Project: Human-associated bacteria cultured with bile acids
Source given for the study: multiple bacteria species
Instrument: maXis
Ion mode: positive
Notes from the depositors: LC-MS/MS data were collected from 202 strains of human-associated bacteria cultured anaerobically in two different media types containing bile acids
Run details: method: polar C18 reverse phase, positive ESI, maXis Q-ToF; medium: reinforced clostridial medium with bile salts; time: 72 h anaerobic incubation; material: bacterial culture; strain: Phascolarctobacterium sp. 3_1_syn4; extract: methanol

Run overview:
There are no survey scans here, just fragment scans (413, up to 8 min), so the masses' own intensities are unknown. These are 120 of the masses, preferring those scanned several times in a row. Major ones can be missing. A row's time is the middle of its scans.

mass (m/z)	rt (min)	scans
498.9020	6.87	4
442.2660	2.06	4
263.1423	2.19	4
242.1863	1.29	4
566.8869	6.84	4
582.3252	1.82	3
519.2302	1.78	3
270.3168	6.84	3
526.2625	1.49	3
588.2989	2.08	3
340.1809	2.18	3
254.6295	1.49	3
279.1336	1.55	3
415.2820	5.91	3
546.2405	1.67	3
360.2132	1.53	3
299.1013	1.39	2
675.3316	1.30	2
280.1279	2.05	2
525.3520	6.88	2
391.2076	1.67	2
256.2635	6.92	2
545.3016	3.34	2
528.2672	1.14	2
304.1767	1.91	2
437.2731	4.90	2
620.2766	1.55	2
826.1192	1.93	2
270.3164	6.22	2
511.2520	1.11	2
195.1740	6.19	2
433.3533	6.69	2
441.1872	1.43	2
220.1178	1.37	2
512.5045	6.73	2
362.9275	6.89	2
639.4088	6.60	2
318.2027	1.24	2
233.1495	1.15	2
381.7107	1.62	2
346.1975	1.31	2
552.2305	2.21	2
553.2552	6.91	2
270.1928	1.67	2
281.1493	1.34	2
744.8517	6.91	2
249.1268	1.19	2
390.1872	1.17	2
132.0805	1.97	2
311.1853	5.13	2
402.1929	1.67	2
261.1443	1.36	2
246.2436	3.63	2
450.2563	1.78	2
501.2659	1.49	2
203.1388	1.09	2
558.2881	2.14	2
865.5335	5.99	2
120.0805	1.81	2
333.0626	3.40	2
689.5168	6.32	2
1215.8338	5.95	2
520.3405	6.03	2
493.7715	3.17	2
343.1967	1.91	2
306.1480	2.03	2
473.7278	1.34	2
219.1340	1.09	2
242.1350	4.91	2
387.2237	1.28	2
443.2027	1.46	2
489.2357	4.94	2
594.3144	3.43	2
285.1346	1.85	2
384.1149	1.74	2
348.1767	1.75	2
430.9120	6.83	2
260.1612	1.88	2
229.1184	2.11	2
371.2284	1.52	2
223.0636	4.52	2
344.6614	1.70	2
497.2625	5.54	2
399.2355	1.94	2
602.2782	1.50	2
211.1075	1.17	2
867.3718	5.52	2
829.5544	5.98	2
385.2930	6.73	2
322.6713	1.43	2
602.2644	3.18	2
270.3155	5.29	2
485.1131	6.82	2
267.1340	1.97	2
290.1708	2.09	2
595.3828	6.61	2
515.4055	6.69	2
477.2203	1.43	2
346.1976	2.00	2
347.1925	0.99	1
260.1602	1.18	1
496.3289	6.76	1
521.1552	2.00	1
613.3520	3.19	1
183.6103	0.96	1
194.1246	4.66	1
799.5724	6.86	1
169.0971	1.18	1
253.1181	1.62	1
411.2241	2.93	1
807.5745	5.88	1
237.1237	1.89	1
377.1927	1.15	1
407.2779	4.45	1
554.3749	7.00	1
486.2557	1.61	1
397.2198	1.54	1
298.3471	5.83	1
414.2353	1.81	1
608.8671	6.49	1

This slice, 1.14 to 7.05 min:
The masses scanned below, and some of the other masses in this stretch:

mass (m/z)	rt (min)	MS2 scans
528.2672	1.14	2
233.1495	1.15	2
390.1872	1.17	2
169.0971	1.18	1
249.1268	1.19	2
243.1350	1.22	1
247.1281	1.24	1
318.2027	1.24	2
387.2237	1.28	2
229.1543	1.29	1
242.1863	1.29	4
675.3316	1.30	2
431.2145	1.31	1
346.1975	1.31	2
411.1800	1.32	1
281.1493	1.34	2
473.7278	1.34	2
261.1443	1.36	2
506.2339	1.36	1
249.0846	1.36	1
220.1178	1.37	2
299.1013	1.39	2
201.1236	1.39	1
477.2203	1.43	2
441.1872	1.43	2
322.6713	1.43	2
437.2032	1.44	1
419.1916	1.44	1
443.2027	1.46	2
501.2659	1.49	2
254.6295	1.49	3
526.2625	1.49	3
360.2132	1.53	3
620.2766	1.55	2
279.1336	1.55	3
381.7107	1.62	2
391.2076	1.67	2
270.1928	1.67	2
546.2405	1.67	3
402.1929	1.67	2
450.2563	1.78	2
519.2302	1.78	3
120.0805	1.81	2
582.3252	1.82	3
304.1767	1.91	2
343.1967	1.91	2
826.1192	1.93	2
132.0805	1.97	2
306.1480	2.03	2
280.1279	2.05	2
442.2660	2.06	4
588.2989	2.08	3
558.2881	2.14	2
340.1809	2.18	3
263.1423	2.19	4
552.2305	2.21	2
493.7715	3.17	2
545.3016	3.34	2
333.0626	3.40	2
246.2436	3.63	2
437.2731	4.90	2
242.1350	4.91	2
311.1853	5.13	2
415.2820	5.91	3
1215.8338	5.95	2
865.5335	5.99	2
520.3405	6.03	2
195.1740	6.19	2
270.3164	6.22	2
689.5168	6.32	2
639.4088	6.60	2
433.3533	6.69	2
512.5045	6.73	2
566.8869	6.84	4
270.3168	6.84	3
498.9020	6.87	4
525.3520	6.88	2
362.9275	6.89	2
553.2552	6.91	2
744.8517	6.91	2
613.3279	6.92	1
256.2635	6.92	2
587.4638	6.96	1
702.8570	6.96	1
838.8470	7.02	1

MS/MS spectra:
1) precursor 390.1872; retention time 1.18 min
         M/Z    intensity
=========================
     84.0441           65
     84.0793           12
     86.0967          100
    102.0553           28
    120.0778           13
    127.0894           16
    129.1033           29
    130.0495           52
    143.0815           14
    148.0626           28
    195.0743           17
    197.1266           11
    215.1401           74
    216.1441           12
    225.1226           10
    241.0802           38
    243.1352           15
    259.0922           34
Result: [M+H]+ of C16H27N3O8; a weak lead is Leu-Glu-Glu, CC(C)CC(N)C(=O)NC(CCC(=O)O)C(=O)NC(CCC(=O)O)C(=O)O or something close to it. Confidence 0.52.
Possible structures for C16H27N3O8 [M+H]+ (probability):
Leu-Glu-Glu, CC(C)CC(N)C(=O)NC(CCC(=O)O)C(=O)NC(CCC(=O)O)C(=O)O (0.40)
Ile-Glu-Glu, CCC(C)C(N)C(=O)NC(CCC(=O)O)C(=O)NC(CCC(=O)O)C(=O)O (0.06)
not listed (0.54)
Fragment ions:
259.0922 C10H15N2O6+
243.1352 C11H19N2O4+
225.1226 C11H17N2O3+
215.1401 C10H19N2O3+
148.0626 C8H8N2O+•
143.0815 C6H11N2O2+
130.0495 C5H8NO3+
102.0553 C4H8NO2+
86.0967 C5H12N+
84.0441 C4H6NO+

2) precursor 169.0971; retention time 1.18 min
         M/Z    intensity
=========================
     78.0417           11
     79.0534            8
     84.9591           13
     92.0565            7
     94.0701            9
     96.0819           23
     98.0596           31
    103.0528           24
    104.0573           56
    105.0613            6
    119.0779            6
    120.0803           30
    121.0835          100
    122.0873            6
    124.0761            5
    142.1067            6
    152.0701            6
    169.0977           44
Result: Ion formula probably C8H13N2O2+.

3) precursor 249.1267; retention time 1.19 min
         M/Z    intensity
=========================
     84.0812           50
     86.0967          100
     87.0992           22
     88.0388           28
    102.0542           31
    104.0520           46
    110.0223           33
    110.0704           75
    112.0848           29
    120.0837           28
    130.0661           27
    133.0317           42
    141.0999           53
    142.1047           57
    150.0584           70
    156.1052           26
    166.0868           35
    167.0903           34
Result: Ion formula probably C10H21N2O3S+.

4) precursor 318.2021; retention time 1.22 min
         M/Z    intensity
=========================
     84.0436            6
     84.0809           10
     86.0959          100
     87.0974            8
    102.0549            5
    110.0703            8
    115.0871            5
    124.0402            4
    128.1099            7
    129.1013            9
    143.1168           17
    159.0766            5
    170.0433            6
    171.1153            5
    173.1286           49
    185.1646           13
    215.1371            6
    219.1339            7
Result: Ion C14H28N3O5+, likely [M+H]+ of C14H27N3O5; structure open. Confidence 0.87.
Possible structures for C14H27N3O5 [M+H]+ (probability):
Val-Leu-Ser, CC(C)CC(NC(=O)C(N)C(C)C)C(=O)NC(CO)C(=O)O (0.07)
Leu-Ser-Val, CC(C)CC(N)C(=O)NC(CO)C(=O)NC(C(=O)O)C(C)C (0.04)
Ser-Leu-Val, CC(C)CC(NC(=O)C(N)CO)C(=O)NC(C(=O)O)C(C)C (0.04)
Val-Ile-Ser, CCC(C)C(NC(=O)C(N)C(C)C)C(=O)NC(CO)C(=O)O (0.03)
not listed (0.82)
Fragment ions:
219.1339 C9H19N2O4+ loss of C5H9NO
185.1646 C10H21N2O+
173.1286 C8H17N2O2+
159.0766 C6H11N2O3+
129.1013 C6H13N2O+
115.0871 C5H11N2O+
110.0703 C5H8N3+
102.0549 C4H8NO2+
86.0959 C5H12N+
84.0809 C5H10N+
84.0436 C4H6NO+

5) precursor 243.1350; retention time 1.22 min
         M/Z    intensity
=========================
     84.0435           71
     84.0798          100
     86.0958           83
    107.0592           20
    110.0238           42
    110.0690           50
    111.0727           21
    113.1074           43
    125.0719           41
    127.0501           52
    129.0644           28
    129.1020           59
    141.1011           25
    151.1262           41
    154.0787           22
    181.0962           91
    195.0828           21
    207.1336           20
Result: Ion formula probably C11H19N2O4+. This scan alone may not settle the call.

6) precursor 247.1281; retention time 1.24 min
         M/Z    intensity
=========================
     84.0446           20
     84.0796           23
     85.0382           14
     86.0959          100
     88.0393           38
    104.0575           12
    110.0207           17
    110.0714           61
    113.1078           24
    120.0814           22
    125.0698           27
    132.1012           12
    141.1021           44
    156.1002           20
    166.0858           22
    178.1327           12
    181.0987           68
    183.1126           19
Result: [M+H]+ of C10H18N2O5; probably aspartylleucine, CC(C)CC(NC(=O)C(N)CC(=O)O)C(=O)O or a near isomer. Confidence 0.78. Class: Carboxylic acids and derivatives.
Possible structures for C10H18N2O5 [M+H]+ (probability):
aspartylleucine, CC(C)CC(NC(=O)C(N)CC(=O)O)C(=O)O (0.36)
Asp-Ile, CCC(C)C(NC(=O)C(N)CC(=O)O)C(=O)O (0.04)
not listed (0.60)
Fragment ions:
183.1126 C9H15N2O2+ loss of CH2O2 + H2O
166.0858 C9H12NO2+
141.1021 C7H13N2O+
132.1012 C6H14NO2+
120.0814 C8H10N+
113.1078 C6H13N2+
88.0393 C3H6NO2+
86.0959 C5H12N+
84.0446 C4H6NO+

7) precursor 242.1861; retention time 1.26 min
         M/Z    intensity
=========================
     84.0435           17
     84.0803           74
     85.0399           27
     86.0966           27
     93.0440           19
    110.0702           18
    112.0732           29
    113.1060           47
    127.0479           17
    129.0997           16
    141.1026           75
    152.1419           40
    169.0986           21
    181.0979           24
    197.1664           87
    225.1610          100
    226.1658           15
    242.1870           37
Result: Ion formula C12H24N3O2+; adduct and structure open. This scan alone may not settle the call.

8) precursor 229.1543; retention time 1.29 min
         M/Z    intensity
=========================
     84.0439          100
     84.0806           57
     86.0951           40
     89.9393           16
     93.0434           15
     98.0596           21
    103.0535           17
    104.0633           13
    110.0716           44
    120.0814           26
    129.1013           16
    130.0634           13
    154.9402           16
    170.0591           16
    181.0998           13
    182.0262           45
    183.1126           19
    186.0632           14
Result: Ion C11H21N2O3+, likely [M+H]+ of C11H20N2O3; structure open. This scan alone may not settle the call. Confidence 0.77.
Fragment ions:
183.1126 C9H15N2O2+ loss of C2H6O
129.1013 C6H13N2O+
120.0814 C8H10N+
103.0535 C8H7+
98.0596 C5H8NO+
84.0806 C5H10N+
84.0439 C4H6NO+

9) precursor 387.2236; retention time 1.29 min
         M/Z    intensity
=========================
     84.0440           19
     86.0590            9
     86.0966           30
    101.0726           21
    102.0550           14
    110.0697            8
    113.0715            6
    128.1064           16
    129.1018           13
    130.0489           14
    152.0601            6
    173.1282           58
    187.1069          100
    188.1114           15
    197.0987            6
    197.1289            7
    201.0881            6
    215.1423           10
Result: Ion formula probably C17H31N4O6+. Confidence 0.67.
Fragment ions:
215.1423 C15H19O+
201.0881 C8H13N2O4+
197.1289 C10H17N2O2+
187.1069 C8H15N2O3+
173.1282 C8H17N2O2+
130.0489 C5H8NO3+
129.1018 C6H13N2O+
128.1064 C7H14NO+
113.0715 C5H9N2O+
102.0550 C4H8NO2+
86.0966 C5H12N+
84.0440 C4H6NO+

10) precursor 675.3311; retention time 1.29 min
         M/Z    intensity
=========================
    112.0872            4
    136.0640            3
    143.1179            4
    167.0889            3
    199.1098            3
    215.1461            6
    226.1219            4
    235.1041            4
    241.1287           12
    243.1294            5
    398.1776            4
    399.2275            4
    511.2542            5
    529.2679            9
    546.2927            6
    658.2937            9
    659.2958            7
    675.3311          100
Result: Ion C27H47N8O12+, likely [M+H]+ of C27H46N8O12; structure open. This scan alone may not settle the call. Confidence 0.82.
Possible structures for C27H46N8O12 [M+H]+ (probability):
CC(C)CC(NC(=O)C(CCC(=O)O)NC(=O)C(N)CCCN=C(N)N)C(=O)NC(CCC(=O)O)C(=O)NC(CCC(=O)O)C(=O)O (0.13)
CCC(C)C(NC(=O)C(CCC(=O)O)NC(=O)C(N)CCCNC(=N)N)C(=O)NC(CCC(=O)O)C(=O)NC(CCC(=O)O)C(=O)O (in silico) (0.04)
not listed (0.83)
Fragment ions:
675.3311 C27H47N8O12+ (precursor)
659.2958 C26H43N8O12+ loss of CH4
399.2275 C23H31N2O4+
243.1294 C6H19N4O6+
226.1219 C15H16NO+
199.1098 C12H13N3+•
143.1179 C7H15N2O+
136.0640 C7H8N2O+•
112.0872 C5H10N3+

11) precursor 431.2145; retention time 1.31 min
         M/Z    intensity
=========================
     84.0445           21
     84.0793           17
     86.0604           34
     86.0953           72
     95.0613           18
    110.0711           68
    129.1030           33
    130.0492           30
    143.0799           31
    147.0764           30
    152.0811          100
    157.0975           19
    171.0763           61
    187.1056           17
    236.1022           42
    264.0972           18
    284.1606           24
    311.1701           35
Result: Small ions: 171.0763 C7H11N2O3+, 152.0811 C7H10N3O+, 147.0764 C5H11N2O3+, 130.0492 C5H8NO3+, 129.1030 C6H13N2O+, 110.0711 C5H8N3+, 95.0613 C5H7N2+, 86.0604 C4H8NO+, 84.0445 C4H6NO+.

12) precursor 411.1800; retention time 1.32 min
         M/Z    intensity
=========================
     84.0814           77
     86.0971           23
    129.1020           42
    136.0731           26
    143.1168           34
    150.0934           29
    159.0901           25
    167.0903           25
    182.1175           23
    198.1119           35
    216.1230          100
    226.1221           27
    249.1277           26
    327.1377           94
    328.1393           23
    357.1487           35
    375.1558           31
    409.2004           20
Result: Ion C16H31N2O8S+, likely [M+H]+ of C16H30N2O8S; structure open. This scan alone may not settle the call. Confidence 0.80.
Possible structures for C16H30N2O8S [M+H]+ (probability):
CSCCC(NC(=O)C(NCC(=O)C(O)C(O)C(O)CO)C(C)C)C(=O)O (in silico) (0.07)
CSCCC(NC(=O)C(NCC1(O)OCC(O)C(O)C1O)C(C)C)C(=O)O (in silico) (0.03)
not listed (0.90)
Fragment ions:
357.1487 C16H25N2O5S+ loss of 3 H2O
327.1377 C15H23N2O4S+
249.1277 C10H21N2O3S+
226.1221 C15H16NO+
216.1230 C10H18NO4+
198.1119 C10H16NO3+
182.1175 C10H16NO2+
129.1020 C6H13N2O+
86.0971 C5H12N+
84.0814 C5H10N+

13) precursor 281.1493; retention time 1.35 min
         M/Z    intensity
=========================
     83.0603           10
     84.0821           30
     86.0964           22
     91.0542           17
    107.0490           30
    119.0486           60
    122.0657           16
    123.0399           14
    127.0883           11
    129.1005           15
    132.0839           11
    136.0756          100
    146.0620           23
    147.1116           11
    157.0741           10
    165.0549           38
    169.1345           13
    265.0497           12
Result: Ion C14H21N2O4+, likely [M+H]+ of C14H20N2O4; structure open. Confidence 0.82.
Fragment ions:
169.1345 C9H17N2O+
165.0549 C9H9O3+
136.0756 C8H10NO+
123.0399 C2H7N2O4+
119.0486 C8H7O+
107.0490 C7H7O+
91.0542 C7H7+
86.0964 C5H12N+
83.0603 C4H7N2+

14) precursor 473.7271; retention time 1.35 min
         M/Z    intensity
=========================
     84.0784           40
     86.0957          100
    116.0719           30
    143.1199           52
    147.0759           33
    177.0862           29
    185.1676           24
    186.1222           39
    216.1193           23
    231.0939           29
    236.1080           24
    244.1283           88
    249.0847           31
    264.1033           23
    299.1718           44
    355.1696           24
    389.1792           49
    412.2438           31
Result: Small ions: 147.0759 C5H11N2O3+, 86.0957 C5H12N+.

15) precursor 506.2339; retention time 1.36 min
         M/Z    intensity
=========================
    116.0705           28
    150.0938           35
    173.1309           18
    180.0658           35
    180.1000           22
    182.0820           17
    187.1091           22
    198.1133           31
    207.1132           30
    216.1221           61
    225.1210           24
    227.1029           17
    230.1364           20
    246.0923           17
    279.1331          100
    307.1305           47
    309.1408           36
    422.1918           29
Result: Ion C21H36N3O11+, likely [M+H]+ of C21H35N3O11; structure open. Confidence 0.73.
Possible structures for C21H35N3O11 [M+H]+ (probability):
CC(C)C(NCC(=O)C(O)C(O)C(O)CO)C(=O)NC(CCC(=O)O)C(=O)N1CCCC1C(=O)O (in silico) (0.13)
not listed (0.87)
Fragment ions:
422.1918 C20H28N3O7+
279.1331 C14H19N2O4+
227.1029 C10H15N2O4+
216.1221 C10H18NO4+
207.1132 C11H15N2O2+
198.1133 C10H16NO3+
182.0820 C9H12NO3+
180.0658 C9H10NO3+
116.0705 C5H10NO2+

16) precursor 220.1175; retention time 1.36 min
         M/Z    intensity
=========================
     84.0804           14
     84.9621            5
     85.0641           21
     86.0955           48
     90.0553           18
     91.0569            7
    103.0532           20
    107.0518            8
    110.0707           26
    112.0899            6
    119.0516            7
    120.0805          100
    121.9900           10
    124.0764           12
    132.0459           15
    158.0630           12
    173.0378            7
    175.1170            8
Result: Ion formula C9H18NO5+; adduct and structure open. This scan alone may not settle the call. Confidence 0.94.
Possible structures for C9H17NO5 [M+H]+ (probability):
pantothenic acid, CC(C)(CO)C(O)C(=O)NCCC(=O)O (0.19)
not listed (0.81)
Fragment ions:
124.0764 C7H10NO+
120.0805 C8H10N+
90.0553 C3H8NO2+
86.0955 C5H12N+
85.0641 C5H9O+
84.0804 C5H10N+

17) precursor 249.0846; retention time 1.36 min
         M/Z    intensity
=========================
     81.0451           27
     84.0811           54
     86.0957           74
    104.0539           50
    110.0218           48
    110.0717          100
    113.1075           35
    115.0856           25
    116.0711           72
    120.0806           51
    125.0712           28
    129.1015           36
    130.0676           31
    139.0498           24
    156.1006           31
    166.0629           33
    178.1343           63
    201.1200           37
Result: Ion C10H14N2NaO4+, likely [M+Na]+ of C10H14N2O4; structure open. This scan alone may not settle the call. Confidence 0.72.
Possible structures for C10H14N2O4 [M+Na]+ (probability):
Carbidopa, CC(Cc1ccc(O)c(O)c1)(NN)C(=O)O (0.28)
Porphobilinogen, NCc1[nH]cc(CCC(=O)O)c1CC(=O)O (0.08)
not listed (0.64)
Fragment ions:
139.0498 C6H7N2O2+
129.1015 C6H13N2O+
125.0712 C6H9N2O+
120.0806 C8H10N+
116.0711 C5H10NO2+
113.1075 C6H13N2+
110.0218 C3H5NNaO2+
86.0957 C5H12N+
84.0811 C5H10N+
81.0451 C4H5N2+

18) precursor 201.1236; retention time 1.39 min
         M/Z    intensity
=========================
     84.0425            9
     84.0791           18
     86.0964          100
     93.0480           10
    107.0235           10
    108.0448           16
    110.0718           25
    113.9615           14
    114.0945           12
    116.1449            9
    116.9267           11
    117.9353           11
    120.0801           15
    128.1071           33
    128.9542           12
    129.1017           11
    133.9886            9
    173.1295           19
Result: Ion formula probably C9H17N2O3+. Confidence 0.90. Class: Carboxylic acids and derivatives.
Possible structures for C9H16N2O3 [M+H]+ (probability):
CC(C)CC1N=C(O)C(CO)N=C1O (0.22)
Cyclo-(Ile-Ser), CCC(C)C1NC(=O)C(CO)NC1=O (0.05)
not listed (0.73)
Fragment ions:
129.1017 C6H13N2O+ loss of C3H4O2
128.1071 C7H14NO+ loss of C2H3NO2
120.0801 C8H10N+
108.0448 C6H6NO+
107.0235 C5H3N2O+
86.0964 C5H12N+

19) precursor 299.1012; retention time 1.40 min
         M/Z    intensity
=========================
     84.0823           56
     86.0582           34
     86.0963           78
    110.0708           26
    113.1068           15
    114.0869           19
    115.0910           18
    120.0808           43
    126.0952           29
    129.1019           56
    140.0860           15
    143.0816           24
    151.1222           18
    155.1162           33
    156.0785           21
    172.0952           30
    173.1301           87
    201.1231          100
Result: Mass differences fit H3PO4 to 201.1231. Small ions: 120.0808 C8H10N+, 113.1068 C6H13N2+, 110.0708 C5H8N3+, 86.0963 C5H12N+.

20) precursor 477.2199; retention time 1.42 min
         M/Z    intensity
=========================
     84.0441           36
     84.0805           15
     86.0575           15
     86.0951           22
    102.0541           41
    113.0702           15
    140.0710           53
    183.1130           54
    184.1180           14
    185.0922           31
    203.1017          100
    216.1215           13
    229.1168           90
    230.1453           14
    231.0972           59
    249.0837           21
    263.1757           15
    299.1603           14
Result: Reads as magnesium adduct ion (MgC15H39N3O10S+). Confidence 0.54.

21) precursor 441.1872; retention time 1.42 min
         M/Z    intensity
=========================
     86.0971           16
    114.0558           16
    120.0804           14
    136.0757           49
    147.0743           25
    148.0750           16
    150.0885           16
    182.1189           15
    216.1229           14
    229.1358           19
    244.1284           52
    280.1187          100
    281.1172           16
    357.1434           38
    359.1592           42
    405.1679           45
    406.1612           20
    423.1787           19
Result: Ion C20H29N2O9+, likely [M+H]+ of C20H28N2O9; structure open. Confidence 0.88. Class: Carboxylic acids and derivatives. This scan alone may not settle the call.
Possible structures for C20H28N2O9 [M+H]+ (probability):
O=C(CNC(Cc1ccc(O)cc1)C(=O)N1CCCC1C(=O)O)C(O)C(O)C(O)CO (in silico) (0.06)
O=C(O)C1CCCN1C(=O)C(Cc1ccc(O)cc1)NCC1(O)OC(CO)C(O)C1O (in silico) (0.05)
not listed (0.89)
Fragment ions:
405.1679 C20H25N2O7+ loss of 2 H2O
359.1592 C19H23N2O5+
357.1434 C19H21N2O5+
281.1172 C18H17O3+
280.1187 C14H18NO5+
216.1229 C10H18NO4+
148.0750 C9H10NO+
136.0757 C8H10NO+
120.0804 C8H10N+
114.0558 C5H8NO2+
86.0971 C5H12N+

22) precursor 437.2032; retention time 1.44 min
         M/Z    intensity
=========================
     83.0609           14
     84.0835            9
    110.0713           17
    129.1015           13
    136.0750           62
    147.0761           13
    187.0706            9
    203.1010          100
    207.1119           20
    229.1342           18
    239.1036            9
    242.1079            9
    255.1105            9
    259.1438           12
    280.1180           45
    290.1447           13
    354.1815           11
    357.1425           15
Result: Ion formula probably C20H29N4O7+. This scan alone may not settle the call. Confidence 0.77.
Fragment ions:
280.1180 C14H18NO5+
259.1438 C15H19N2O2+
239.1036 C11H15N2O4+
229.1342 C14H17N2O+
207.1119 C11H15N2O2+
187.0706 C7H11N2O4+
147.0761 C5H11N2O3+
136.0750 C8H10NO+
129.1015 C6H13N2O+
110.0713 C5H8N3+
83.0609 C4H7N2+

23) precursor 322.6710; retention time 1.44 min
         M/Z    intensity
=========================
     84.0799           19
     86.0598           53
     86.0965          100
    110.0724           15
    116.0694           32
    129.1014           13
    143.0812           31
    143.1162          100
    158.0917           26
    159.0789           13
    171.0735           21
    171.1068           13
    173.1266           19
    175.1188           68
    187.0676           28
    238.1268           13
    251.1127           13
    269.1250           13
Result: Small ions: 86.0965 C5H12N+, 86.0598 C4H8NO+, 84.0799 C5H10N+.

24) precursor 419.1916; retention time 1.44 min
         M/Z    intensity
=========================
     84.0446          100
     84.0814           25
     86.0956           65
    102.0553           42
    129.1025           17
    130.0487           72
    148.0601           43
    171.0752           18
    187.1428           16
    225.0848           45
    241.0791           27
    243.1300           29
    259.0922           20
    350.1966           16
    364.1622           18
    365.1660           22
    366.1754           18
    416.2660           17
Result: Small ions: 129.1025 C6H13N2O+, 102.0553 C4H8NO2+, 86.0956 C5H12N+, 84.0814 C5H10N+, 84.0446 C4H6NO+.

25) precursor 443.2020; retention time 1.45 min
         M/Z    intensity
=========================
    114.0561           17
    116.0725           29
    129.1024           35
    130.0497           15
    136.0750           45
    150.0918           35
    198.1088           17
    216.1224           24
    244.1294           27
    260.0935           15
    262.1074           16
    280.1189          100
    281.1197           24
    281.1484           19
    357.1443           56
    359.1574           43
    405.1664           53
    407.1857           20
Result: Ion formula probably C20H31N2O9+. Confidence 0.72.
Possible structures for C20H30N2O9 [M+H]+ (probability):
CC(C)C(NC(=O)C(Cc1ccc(O)cc1)NCC(=O)C(O)C(O)C(O)CO)C(=O)O (in silico) (0.06)
CC(C)C(NC(=O)C(Cc1ccc(O)cc1)NCC1(O)OC(CO)C(O)C1O)C(=O)O (in silico) (0.05)
not listed (0.89)
Fragment ions:
359.1574 C16H25NO8+•
357.1443 C19H21N2O5+
281.1484 C14H21N2O4+
280.1189 C14H18NO5+
262.1074 C14H16NO4+
216.1224 C10H18NO4+
150.0918 C9H12NO+
136.0750 C8H10NO+
130.0497 C5H8NO3+
129.1024 C6H13N2O+

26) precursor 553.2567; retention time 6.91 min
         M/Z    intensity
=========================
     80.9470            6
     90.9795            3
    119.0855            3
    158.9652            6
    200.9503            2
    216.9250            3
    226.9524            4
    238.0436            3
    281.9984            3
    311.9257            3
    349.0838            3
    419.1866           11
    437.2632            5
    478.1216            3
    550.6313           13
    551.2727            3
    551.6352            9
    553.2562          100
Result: Small ions: 119.0855 C9H11+.

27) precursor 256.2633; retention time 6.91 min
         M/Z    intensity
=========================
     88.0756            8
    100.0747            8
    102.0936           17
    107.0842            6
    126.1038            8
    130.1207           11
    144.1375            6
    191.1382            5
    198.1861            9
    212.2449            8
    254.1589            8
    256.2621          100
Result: Ion formula C16H34NO+; adduct and structure open. This scan alone may not settle the call.

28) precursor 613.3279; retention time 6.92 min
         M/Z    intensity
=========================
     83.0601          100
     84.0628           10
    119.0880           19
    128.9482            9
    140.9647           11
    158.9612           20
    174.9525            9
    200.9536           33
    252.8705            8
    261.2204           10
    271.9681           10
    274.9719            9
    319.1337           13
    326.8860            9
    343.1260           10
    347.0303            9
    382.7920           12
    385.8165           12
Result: Ion formula probably C34H37N12+. This scan alone may not settle the call.

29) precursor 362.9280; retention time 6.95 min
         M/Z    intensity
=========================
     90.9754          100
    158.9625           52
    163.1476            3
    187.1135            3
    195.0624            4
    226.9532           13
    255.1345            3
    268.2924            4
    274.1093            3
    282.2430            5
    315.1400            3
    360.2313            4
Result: Likely salt cluster ion. Confidence 0.94.

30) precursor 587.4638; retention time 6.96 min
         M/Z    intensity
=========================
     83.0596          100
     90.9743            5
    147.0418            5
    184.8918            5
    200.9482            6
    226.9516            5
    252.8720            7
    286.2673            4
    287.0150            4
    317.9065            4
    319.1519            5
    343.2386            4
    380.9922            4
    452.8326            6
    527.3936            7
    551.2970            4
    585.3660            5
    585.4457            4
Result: Ion formula probably C35H64NaO5+. This spectrum alone may not be enough to confirm it. Much of the strong signal is not assigned to this ion.

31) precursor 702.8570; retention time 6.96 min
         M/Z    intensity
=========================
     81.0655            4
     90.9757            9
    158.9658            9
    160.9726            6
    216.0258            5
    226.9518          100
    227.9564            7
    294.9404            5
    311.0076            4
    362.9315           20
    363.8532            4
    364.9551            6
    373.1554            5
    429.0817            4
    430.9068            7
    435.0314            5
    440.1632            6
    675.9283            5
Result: Reads as salt cluster ion (C7H14O21P2Na9+). This scan alone may not settle the call. Confidence 0.80.

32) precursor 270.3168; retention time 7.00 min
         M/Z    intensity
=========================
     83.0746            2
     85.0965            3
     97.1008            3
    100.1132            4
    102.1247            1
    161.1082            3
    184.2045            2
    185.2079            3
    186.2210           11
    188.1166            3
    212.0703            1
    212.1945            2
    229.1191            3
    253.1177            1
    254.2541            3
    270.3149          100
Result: Ion formula C18H40N+; adduct and structure open. This scan alone may not settle the call.

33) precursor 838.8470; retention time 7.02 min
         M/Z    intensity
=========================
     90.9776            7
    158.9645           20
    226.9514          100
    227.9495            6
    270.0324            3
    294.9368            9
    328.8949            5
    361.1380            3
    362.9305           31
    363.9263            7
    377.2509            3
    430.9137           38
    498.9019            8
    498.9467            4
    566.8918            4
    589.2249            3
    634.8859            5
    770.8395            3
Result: Reads as salt cluster ion (C12H8O20F6Na11+). Confidence 0.89.

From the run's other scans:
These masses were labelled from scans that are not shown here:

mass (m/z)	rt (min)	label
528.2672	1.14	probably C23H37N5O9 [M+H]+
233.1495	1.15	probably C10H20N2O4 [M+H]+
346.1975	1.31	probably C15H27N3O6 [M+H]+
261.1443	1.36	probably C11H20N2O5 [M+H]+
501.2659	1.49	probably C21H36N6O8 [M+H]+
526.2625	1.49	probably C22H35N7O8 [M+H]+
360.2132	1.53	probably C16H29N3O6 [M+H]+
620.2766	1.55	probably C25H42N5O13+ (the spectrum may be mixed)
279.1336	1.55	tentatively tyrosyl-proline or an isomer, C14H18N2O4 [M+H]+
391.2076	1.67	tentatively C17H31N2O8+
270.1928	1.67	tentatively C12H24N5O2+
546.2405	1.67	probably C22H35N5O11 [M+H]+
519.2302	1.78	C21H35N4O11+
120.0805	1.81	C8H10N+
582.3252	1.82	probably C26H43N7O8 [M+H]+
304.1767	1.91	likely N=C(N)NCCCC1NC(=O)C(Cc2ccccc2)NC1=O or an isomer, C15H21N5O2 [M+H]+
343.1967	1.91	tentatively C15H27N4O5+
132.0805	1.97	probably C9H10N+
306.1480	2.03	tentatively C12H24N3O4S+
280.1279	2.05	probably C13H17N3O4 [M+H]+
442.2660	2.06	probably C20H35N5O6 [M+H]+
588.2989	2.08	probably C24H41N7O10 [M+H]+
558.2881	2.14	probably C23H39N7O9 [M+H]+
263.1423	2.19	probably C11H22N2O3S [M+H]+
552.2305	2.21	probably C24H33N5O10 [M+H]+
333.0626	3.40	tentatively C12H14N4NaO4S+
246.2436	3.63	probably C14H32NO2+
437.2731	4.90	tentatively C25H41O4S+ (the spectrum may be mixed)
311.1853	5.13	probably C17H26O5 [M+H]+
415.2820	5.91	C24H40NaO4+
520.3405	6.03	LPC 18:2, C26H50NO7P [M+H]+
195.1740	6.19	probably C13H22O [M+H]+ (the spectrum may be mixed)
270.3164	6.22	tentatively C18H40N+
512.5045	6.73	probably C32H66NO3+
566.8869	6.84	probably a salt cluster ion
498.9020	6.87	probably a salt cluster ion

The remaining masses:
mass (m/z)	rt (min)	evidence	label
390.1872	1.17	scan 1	tentatively Leu-Glu-Glu or an isomer, C16H27N3O8 [M+H]+
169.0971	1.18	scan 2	tentatively C8H13N2O2+
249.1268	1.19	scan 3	tentatively C10H21N2O3S+
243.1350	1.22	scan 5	tentatively C11H19N2O4+
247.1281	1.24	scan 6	likely aspartylleucine or an isomer, C10H18N2O5 [M+H]+
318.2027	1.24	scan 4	probably C14H27N3O5 [M+H]+
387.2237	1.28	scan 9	tentatively C17H31N4O6+
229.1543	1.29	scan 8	probably C11H20N2O3 [M+H]+
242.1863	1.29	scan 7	probably C12H24N3O2+
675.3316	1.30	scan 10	probably C27H46N8O12 [M+H]+
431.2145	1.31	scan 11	unknown
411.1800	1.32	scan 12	probably C16H30N2O8S [M+H]+
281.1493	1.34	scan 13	probably C14H20N2O4 [M+H]+
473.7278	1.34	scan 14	unknown
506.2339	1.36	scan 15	probably C21H35N3O11 [M+H]+
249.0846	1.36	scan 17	probably C10H14N2O4 [M+Na]+
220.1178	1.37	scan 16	probably C9H18NO5+
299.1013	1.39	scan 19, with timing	probably [M+K]+ of the molecule that gives 261.1443 (C11H20N2O5)
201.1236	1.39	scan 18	tentatively C9H17N2O3+
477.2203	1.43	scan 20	probably a magnesium adduct ion
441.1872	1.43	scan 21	probably C20H28N2O9 [M+H]+
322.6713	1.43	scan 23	unknown
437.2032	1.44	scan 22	tentatively C20H29N4O7+
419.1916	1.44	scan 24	unknown
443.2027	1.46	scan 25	tentatively C20H31N2O9+
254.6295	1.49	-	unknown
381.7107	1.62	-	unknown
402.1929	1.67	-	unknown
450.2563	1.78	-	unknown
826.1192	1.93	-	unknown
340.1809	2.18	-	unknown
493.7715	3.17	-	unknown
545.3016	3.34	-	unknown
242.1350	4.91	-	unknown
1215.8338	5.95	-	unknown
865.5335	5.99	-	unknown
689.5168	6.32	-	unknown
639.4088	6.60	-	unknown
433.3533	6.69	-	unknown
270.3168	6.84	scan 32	probably C18H40N+
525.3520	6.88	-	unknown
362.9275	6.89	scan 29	probably a salt cluster ion
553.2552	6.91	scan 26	unknown
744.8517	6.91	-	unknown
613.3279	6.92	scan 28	tentatively C34H37N12+
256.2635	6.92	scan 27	probably C16H34NO+
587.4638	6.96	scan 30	tentatively C35H64NaO5+ (the spectrum may be mixed)
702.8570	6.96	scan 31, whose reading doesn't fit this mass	unknown
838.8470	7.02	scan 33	probably a salt cluster ion

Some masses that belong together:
- At 1.36 min, 2 masses probably come from one molecule, C11H20N2O5: 261.1443 [M+H]+ and 299.1013 [M+K]+.